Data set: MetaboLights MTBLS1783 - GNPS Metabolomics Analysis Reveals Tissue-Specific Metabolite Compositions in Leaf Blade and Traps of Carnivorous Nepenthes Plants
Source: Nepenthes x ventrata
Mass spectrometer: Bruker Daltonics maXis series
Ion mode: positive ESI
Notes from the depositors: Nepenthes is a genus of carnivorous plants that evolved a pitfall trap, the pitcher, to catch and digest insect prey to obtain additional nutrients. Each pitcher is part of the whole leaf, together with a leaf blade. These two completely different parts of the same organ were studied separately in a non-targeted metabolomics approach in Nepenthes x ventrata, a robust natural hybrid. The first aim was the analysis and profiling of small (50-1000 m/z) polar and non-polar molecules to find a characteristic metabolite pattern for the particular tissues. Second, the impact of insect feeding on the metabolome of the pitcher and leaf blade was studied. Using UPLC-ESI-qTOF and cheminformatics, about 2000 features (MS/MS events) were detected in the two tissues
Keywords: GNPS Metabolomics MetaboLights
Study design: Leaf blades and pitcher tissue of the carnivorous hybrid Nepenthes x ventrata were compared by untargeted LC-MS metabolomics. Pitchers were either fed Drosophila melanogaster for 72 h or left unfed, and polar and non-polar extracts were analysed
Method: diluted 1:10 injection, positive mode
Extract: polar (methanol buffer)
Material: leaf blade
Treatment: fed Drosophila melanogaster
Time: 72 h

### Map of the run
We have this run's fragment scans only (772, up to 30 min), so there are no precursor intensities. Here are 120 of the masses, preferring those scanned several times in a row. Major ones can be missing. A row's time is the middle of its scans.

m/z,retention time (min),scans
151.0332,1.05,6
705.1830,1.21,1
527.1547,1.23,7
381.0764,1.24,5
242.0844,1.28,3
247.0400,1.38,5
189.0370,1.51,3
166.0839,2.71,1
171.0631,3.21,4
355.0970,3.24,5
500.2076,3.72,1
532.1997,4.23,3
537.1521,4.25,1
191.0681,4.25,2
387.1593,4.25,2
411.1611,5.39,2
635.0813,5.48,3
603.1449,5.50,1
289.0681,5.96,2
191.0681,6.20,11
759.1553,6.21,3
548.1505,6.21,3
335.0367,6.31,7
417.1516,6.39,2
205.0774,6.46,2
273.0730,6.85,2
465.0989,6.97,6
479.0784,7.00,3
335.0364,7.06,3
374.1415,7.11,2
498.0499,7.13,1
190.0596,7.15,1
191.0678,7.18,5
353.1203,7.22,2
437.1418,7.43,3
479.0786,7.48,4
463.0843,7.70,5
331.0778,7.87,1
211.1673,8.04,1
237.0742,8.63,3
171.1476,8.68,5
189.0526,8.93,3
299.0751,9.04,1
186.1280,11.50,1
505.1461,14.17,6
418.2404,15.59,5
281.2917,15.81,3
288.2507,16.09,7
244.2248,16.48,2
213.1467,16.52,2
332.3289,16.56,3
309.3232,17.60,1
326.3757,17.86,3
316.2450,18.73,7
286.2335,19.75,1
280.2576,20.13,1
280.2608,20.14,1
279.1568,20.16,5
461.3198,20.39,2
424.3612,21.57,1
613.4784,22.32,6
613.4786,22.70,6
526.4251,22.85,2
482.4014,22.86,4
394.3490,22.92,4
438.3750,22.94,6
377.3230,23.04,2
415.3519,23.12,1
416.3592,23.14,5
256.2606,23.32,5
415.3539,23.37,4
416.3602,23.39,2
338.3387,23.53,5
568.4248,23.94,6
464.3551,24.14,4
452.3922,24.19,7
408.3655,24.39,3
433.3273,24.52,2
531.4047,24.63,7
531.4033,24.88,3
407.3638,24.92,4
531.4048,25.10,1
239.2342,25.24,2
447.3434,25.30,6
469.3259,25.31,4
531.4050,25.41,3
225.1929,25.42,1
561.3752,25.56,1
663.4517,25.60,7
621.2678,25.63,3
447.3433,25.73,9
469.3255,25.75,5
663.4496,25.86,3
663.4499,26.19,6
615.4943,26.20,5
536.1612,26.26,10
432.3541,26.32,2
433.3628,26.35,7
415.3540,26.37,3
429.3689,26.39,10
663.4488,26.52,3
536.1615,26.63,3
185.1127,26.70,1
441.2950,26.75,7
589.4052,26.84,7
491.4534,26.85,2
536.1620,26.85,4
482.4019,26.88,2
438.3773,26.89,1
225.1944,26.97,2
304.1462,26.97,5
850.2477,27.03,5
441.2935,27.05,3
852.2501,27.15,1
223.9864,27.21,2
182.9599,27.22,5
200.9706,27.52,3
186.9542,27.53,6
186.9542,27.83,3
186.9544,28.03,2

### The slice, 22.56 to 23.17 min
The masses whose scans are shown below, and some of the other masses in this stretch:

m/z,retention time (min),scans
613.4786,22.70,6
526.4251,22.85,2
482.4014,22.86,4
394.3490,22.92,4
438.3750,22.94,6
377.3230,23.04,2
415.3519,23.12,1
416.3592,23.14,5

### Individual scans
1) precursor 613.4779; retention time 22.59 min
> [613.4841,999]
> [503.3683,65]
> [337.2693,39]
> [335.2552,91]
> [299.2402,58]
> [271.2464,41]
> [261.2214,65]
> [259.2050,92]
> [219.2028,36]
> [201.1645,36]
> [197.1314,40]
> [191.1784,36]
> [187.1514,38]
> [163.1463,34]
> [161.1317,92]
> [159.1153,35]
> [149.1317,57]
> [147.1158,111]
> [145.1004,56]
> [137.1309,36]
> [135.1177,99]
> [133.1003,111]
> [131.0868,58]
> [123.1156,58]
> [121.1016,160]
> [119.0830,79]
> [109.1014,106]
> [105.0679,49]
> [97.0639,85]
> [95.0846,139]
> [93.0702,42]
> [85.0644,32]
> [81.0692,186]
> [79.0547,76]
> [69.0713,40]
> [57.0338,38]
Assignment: C39H65O5+; most likely C39H64O5 as [M+H]+. No structure assigned.
Peak assignments: 613.4841: precursor; 503.3683: C31H51O5+; 335.2552: C21H35O3+; 261.2214: C18H29O+; 259.2050: C18H27O+; 201.1645: C15H21+; 197.1314: C15H17+; 191.1784: C14H23+; 161.1317: C12H17+; 159.1153: C12H15+; 149.1317: C11H17+; 147.1158: C11H15+; 145.1004: C11H13+; 137.1309: C10H17+; 135.1177: C10H15+; 133.1003: C10H13+; 123.1156: C9H15+; 121.1016: C9H13+; 109.1014: C8H13+; 97.0639: C6H9O+; 95.0846: C7H11+; 93.0702: C7H9+; 85.0644: C5H9O+; 81.0692: C6H9+; 79.0547: C6H7+; 57.0338: C3H5O+

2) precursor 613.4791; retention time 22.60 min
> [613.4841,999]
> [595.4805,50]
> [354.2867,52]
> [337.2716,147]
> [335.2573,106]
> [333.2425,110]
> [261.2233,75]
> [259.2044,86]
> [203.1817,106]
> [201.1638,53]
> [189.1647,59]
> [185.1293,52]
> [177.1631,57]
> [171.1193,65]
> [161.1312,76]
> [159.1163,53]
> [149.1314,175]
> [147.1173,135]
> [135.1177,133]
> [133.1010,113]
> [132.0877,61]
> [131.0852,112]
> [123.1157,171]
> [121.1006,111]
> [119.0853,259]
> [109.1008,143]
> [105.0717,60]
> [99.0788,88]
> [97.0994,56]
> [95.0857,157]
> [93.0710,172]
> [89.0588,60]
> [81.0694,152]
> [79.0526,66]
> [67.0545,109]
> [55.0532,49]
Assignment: C39H65O5+; most likely C39H64O5 as [M+H]+. No structure assigned.
Peak assignments: 613.4841: precursor; 337.2716: C21H37O3+; 335.2573: C21H35O3+; 333.2425: C21H33O3+; 259.2044: C18H27O+; 201.1638: C15H21+; 189.1647: C14H21+; 177.1631: C13H21+; 161.1312: C12H17+; 159.1163: C12H15+; 149.1314: C11H17+; 147.1173: C11H15+; 135.1177: C10H15+; 133.1010: C10H13+; 131.0852: C10H11+; 123.1157: C9H15+; 121.1006: C9H13+; 119.0853: C9H11+; 109.1008: C8H13+; 95.0857: C7H11+; 81.0694: C6H9+; 67.0545: C5H7+; 55.0532: C4H7+

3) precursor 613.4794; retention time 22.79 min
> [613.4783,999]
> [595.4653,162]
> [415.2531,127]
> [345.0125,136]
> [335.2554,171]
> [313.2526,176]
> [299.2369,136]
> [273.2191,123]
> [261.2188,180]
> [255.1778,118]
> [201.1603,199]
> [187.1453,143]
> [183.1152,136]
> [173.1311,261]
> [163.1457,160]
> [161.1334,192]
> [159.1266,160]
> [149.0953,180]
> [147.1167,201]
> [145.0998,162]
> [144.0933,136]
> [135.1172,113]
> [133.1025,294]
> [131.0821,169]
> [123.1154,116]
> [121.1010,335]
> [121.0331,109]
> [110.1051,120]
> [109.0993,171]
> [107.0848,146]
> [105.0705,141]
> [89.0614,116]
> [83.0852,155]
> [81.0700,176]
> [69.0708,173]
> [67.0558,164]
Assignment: C39H65O5+; most likely C39H64O5 as [M+H]+. No structure assigned.
Peak assignments: 613.4783: precursor; 335.2554: C21H35O3+; 313.2526: C22H33O+; 299.2369: C21H31O+; 273.2191: C19H29O+; 261.2188: C18H29O+; 183.1152: C14H15+; 173.1311: C13H17+; 161.1334: C12H17+; 149.0953: C10H13O+; 147.1167: C11H15+; 145.0998: C11H13+; 144.0933: C11H12+•; 135.1172: C10H15+; 123.1154: C9H15+; 121.1010: C9H13+; 107.0848: C8H11+; 105.0705: C8H9+; 83.0852: C6H11+; 81.0700: C6H9+; 69.0708: C5H9+

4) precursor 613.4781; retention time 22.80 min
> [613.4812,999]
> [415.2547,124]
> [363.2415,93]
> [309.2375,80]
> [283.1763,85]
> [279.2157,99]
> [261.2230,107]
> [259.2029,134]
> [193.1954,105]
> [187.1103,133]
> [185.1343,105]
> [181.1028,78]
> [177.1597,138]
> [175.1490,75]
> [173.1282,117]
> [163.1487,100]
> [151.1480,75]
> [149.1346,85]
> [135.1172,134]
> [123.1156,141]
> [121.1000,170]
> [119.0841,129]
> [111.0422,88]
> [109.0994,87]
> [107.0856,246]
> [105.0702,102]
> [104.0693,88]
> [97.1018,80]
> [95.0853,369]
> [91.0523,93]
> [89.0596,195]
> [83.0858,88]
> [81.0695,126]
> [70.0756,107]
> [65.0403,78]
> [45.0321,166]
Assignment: Ion formula probably C39H65O5+.
Peak assignments: 613.4812: precursor; 279.2157: C14H31O5+; 193.1954: C14H25+; 187.1103: C13H15O+; 175.1490: C13H19+; 163.1487: C12H19+; 151.1480: C11H19+; 135.1172: C10H15+; 123.1156: C9H15+; 121.1000: C9H13+; 119.0841: C9H11+; 107.0856: C8H11+; 105.0702: C8H9+; 97.1018: C7H13+; 95.0853: C7H11+; 83.0858: C6H11+; 81.0695: C6H9+

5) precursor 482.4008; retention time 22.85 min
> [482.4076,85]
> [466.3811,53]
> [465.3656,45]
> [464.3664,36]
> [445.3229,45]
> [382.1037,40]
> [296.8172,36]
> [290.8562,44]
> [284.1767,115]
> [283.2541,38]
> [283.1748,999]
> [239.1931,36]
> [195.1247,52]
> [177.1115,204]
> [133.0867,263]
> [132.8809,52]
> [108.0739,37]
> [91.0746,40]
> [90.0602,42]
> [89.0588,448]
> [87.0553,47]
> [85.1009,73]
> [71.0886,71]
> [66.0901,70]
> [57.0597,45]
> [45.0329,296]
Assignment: C25H56NO7+; most likely C25H52O7 as [M+NH4]+. No structure assigned.
Peak assignments: 482.4076: precursor; 283.1748: C12H27O7+; 85.1009: C6H13+; 45.0329: C2H5O+
Possible structures for C25H52O7 [M+NH4]+ (probability): 0.12 CCCCCCCCCCCCCOCCOCCOCCOCCOCCOCCO; 0.07 CCCCCCCCCCCC(C)OCCOCCOCCOCCOCCOCCO (in silico); 0.81 none of these

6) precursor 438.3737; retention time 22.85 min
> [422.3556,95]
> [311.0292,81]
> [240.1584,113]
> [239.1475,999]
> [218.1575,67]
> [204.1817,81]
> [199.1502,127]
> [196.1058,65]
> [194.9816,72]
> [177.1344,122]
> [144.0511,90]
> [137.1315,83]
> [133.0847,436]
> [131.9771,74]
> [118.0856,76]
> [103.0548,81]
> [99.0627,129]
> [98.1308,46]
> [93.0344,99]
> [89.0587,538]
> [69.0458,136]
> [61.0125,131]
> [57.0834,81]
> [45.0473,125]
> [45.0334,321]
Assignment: Ion formula probably C23H52NO6+. A better scan would help confirm this.
Peak assignments: 239.1475: C10H23O6+; 137.1315: C10H17+; 103.0548: C8H7+; 93.0344: C6H5O+; 45.0334: C2H5O+
Possible structures for C23H48O6 [M+NH4]+ (probability): 0.24 2-[2-[2-[2-(2-tridecoxyethoxy)ethoxy]ethoxy]ethoxy]ethanol, CCCCCCCCCCCCCOCCOCCOCCOCCOCCO; 0.03 CCCCCCCCCC(CCC)OCCOCCOCCOCCOCCO; 0.73 none of these

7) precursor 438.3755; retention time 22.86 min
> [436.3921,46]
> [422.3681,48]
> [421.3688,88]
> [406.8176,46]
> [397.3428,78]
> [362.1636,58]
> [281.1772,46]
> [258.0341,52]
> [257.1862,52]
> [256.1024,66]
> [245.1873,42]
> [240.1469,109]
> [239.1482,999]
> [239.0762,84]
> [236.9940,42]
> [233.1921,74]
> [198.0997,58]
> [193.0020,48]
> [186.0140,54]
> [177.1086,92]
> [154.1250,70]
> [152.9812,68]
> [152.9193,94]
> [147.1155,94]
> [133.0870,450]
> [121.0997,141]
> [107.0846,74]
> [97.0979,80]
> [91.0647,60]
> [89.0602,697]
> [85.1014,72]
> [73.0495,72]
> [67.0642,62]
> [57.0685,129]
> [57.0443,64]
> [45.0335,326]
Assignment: Ion formula probably C23H52NO6+.
Peak assignments: 239.1482: C10H23O6+; 147.1155: C11H15+; 121.0997: C9H13+; 107.0846: C8H11+; 85.1014: C6H13+; 57.0685: C4H9+; 45.0335: C2H5O+
Possible structures for C23H48O6 [M+NH4]+ (probability): 0.39 2-[2-[2-[2-(2-tridecoxyethoxy)ethoxy]ethoxy]ethoxy]ethanol, CCCCCCCCCCCCCOCCOCCOCCOCCOCCO; 0.03 CCCCCCCCCC(CCC)OCCOCCOCCOCCOCCO; 0.03 CCCCCCCC(CCCCC)OCCOCCOCCOCCOCCO; 0.55 none of these

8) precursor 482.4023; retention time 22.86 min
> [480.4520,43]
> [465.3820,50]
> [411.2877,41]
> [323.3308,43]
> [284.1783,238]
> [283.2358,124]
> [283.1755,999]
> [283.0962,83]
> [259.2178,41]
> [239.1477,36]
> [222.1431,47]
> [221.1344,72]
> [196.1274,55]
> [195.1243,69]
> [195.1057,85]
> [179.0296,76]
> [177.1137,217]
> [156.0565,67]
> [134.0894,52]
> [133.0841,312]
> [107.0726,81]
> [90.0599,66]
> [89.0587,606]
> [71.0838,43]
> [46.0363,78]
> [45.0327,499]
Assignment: The ion is C25H56NO7+. Likely class: Organooxygen compounds. A better scan would help confirm this.
Peak assignments: 323.3308: C22H43O+; 283.1755: C12H27O7+; 45.0327: C2H5O+

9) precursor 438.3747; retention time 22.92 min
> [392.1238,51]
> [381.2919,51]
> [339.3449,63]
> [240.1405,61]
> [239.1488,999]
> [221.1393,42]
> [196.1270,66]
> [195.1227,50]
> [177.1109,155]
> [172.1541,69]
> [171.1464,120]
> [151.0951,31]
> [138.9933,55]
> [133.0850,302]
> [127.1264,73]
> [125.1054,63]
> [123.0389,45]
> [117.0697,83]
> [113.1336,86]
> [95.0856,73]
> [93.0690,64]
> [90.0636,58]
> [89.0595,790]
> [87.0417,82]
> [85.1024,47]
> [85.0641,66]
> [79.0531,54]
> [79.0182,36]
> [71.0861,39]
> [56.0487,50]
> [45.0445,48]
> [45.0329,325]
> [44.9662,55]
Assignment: Ion formula probably C23H52NO6+. A better scan would help confirm this.
Peak assignments: 239.1488: C10H23O6+; 195.1227: C8H19O5+; 117.0697: C9H9+; 95.0856: C7H11+; 93.0690: C7H9+; 85.0641: C5H9O+; 79.0531: C6H7+; 45.0329: C2H5O+
Possible structures for C23H48O6 [M+NH4]+ (probability): 0.22 2-[2-[2-[2-(2-tridecoxyethoxy)ethoxy]ethoxy]ethoxy]ethanol, CCCCCCCCCCCCCOCCOCCOCCOCCOCCO; 0.78 none of these

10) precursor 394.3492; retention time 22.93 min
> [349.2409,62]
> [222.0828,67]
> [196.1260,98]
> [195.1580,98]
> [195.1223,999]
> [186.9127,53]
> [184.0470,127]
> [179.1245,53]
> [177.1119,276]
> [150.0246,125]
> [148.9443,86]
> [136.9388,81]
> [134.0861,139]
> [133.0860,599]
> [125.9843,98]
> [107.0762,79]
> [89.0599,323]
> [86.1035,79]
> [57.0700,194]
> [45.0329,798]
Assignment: C21H48NO5+; most likely C21H44O5 as [M+NH4]+. No structure assigned. A better scan would help confirm this.
Peak assignments: 195.1223: C8H19O5+; 57.0700: C4H9+; 45.0329: C2H5O+
Possible structures for C21H44O5 [M+NH4]+ (probability): 0.14 2-[2-[2-(2-tridecoxyethoxy)ethoxy]ethoxy]ethanol, CCCCCCCCCCCCCOCCOCCOCCOCCO; 0.03 CCCCCCCCCCCC(C)OCCOCCOCCOCCO (in silico); 0.83 none of these

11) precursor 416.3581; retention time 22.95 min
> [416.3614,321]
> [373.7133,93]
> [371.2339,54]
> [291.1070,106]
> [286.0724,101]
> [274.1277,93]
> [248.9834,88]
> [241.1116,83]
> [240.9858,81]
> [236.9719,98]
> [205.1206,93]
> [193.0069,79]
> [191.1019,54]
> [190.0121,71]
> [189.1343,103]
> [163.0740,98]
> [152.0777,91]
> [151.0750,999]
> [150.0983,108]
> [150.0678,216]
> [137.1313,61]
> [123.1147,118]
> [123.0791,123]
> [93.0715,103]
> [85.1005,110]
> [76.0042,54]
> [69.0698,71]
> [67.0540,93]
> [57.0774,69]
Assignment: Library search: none. No formula scored well. Small ions: 85.1005 C6H13+, 69.0698 C5H9+, 67.0540 C5H7+.

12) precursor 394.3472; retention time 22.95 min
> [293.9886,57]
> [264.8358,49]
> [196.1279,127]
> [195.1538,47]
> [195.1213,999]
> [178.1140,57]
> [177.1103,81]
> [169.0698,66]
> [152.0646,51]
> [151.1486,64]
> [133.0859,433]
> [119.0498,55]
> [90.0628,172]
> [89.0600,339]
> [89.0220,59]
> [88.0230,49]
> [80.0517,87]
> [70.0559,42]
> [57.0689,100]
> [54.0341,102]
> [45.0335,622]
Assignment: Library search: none. No formula scored well. Small ions: 151.1486 C11H19+, 89.0600 C4H9O2+, 89.0220 C3H5O3+, 57.0689 C4H9+, 54.0341 C3H4N+, 45.0335 C2H5O+.

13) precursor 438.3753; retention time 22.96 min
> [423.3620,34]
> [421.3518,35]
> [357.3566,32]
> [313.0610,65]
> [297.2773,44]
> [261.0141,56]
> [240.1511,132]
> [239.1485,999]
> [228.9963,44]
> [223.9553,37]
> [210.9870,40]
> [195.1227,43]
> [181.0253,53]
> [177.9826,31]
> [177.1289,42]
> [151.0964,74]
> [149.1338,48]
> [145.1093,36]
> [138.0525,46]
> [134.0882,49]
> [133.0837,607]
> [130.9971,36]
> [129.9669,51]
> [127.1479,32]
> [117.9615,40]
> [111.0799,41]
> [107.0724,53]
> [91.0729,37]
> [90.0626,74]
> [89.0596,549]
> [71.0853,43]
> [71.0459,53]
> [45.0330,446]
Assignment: C23H52NO6+; most likely C23H48O6 as [M+NH4]+. No structure assigned.
Peak assignments: 239.1485: C10H23O6+; 195.1227: C8H19O5+; 151.0964: C6H15O4+; 111.0799: C7H11O+; 71.0853: C5H11+; 45.0330: C2H5O+
Possible structures for C23H48O6 [M+NH4]+ (probability): 0.13 2-[2-[2-[2-(2-tridecoxyethoxy)ethoxy]ethoxy]ethoxy]ethanol, CCCCCCCCCCCCCOCCOCCOCCOCCOCCO; 0.08 CCCCCCCCCCCC(C)OCCOCCOCCOCCOCCO (in silico); 0.03 CCCCCCCC(CCCCC)OCCOCCOCCOCCOCCO; 0.76 none of these

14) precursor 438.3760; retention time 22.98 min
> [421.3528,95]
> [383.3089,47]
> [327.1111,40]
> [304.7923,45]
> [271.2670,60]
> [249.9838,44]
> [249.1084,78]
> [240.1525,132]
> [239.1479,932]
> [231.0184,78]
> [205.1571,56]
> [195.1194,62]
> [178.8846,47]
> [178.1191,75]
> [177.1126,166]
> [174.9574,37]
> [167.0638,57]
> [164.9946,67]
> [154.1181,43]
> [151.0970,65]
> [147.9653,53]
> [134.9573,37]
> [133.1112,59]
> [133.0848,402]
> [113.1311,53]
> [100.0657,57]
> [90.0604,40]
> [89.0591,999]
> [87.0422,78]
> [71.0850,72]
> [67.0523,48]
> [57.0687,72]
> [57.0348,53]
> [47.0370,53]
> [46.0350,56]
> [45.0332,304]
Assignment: C23H52NO6+; most likely C23H48O6 as [M+NH4]+. No structure assigned.
Peak assignments: 421.3528: C23H49O6+; 239.1479: C10H23O6+; 205.1571: C14H21O+; 151.0970: C6H15O4+; 113.1311: C8H17+; 71.0850: C5H11+; 57.0687: C4H9+; 45.0332: C2H5O+
Possible structures for C23H48O6 [M+NH4]+ (probability): 0.13 2-[2-[2-[2-(2-tridecoxyethoxy)ethoxy]ethoxy]ethoxy]ethanol, CCCCCCCCCCCCCOCCOCCOCCOCCOCCO; 0.08 CCCCCCCCCCCC(C)OCCOCCOCCOCCOCCO (in silico); 0.03 CCCCCCCC(CCCCC)OCCOCCOCCOCCOCCO; 0.76 none of these

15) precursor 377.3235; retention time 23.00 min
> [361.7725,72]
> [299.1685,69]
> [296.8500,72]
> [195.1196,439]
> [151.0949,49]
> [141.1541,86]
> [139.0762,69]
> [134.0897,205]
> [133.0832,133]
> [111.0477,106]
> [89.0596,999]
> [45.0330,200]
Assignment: [M+H]+ of C21H44O5; a weak lead is 2-[2-[2-(2-tridecoxyethoxy)ethoxy]ethoxy]ethanol, CCCCCCCCCCCCCOCCOCCOCCOCCO or something close to it. Likely class: Organooxygen compounds. A better scan would help confirm this.
Peak assignments: 151.0949: C6H15O4+; 139.0762: C8H11O2+; 45.0330: C2H5O+

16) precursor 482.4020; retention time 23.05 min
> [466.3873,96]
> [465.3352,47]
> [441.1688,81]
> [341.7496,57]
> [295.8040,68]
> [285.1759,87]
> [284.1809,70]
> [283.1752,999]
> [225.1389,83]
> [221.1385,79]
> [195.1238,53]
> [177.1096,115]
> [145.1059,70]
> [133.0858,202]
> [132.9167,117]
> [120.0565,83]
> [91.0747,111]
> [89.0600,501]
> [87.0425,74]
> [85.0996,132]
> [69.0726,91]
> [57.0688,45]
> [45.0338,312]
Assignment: C25H56NO7+; most likely C25H52O7 as [M+NH4]+. No structure assigned. Likely class: Organooxygen compounds. A better scan would help confirm this.
Peak assignments: 283.1752: C12H27O7+; 195.1238: C8H19O5+; 91.0747: C4H11O2+; 57.0688: C4H9+; 45.0338: C2H5O+
Possible structures for C25H52O7 [M+NH4]+ (probability): 0.25 CCCCCCCCCCCCCOCCOCCOCCOCCOCCOCCO; 0.05 CCCCCCCCCCCC(C)OCCOCCOCCOCCOCCOCCO (in silico); 0.70 none of these

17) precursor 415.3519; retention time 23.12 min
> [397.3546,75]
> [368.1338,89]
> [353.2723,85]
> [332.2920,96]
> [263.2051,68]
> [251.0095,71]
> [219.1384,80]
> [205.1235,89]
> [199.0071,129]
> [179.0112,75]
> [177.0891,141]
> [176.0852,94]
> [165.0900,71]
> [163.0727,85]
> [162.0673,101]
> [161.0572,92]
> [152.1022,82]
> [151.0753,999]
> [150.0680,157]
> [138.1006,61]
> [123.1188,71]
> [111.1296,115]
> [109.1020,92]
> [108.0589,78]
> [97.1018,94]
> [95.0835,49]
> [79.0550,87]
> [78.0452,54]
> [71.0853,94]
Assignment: Ion formula probably C28H47O2+. A better scan would help confirm this.
Peak assignments: 219.1384: C14H19O2+; 205.1235: C13H17O2+; 165.0900: C10H13O2+; 162.0673: C10H10O2+•; 151.0753: C9H11O2+; 150.0680: C9H10O2+•; 109.1020: C8H13+; 97.1018: C7H13+; 79.0550: C6H7+; 71.0853: C5H11+
Possible structures for C28H46O2 [M+H]+ (probability): 0.10 CC(C)=CCCC(C)CCCC(C)CCCC1(C)CCc2cc(O)c(C)c(C)c2O1; 0.04 CC(=CCCC(C)CCCC1(C)CCc2cc(O)c(C)c(C)c2O1)CCCC(C)C; 0.03 CC(C)=CCCC(C)CCCC(C)CCCC1(C)CCc2c(C)c(O)cc(C)c2O1; 0.03 CC(=CCCC1(C)CCc2cc(O)c(C)c(C)c2O1)CCCC(C)CCCC(C)C; 0.03 CC(=CCCC(C)CCCC1(C)CCc2c(C)c(O)cc(C)c2O1)CCCC(C)C; 0.77 none of these

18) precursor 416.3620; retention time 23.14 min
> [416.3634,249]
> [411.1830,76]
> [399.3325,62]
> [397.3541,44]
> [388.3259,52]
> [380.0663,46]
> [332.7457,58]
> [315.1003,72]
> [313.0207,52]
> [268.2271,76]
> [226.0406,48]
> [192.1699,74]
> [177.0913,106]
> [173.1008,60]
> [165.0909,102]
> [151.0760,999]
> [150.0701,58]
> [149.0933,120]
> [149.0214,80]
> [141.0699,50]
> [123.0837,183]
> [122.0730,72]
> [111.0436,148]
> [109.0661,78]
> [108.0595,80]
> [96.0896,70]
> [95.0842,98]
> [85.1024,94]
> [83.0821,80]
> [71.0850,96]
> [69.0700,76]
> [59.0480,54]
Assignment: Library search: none. No formula scored well. Small ions: 71.0850 C5H11+, 69.0700 C5H9+, 59.0480 C3H7O+.

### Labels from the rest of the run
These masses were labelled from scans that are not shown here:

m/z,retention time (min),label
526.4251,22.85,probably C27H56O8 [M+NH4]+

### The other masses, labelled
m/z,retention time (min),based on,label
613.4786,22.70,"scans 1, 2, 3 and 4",probably C39H64O5 [M+H]+
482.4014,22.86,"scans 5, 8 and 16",probably C25H52O7 [M+NH4]+
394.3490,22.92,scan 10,probably C21H44O5 [M+NH4]+
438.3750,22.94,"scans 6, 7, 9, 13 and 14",probably C23H48O6 [M+NH4]+
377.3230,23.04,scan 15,"tentatively 2-[2-[2-(2-tridecoxyethoxy)ethoxy]ethoxy]ethanol or an isomer, C21H44O5 [M+H]+, usually a lab contaminant"
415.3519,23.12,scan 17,tentatively C28H47O2+
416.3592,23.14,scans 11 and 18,not assigned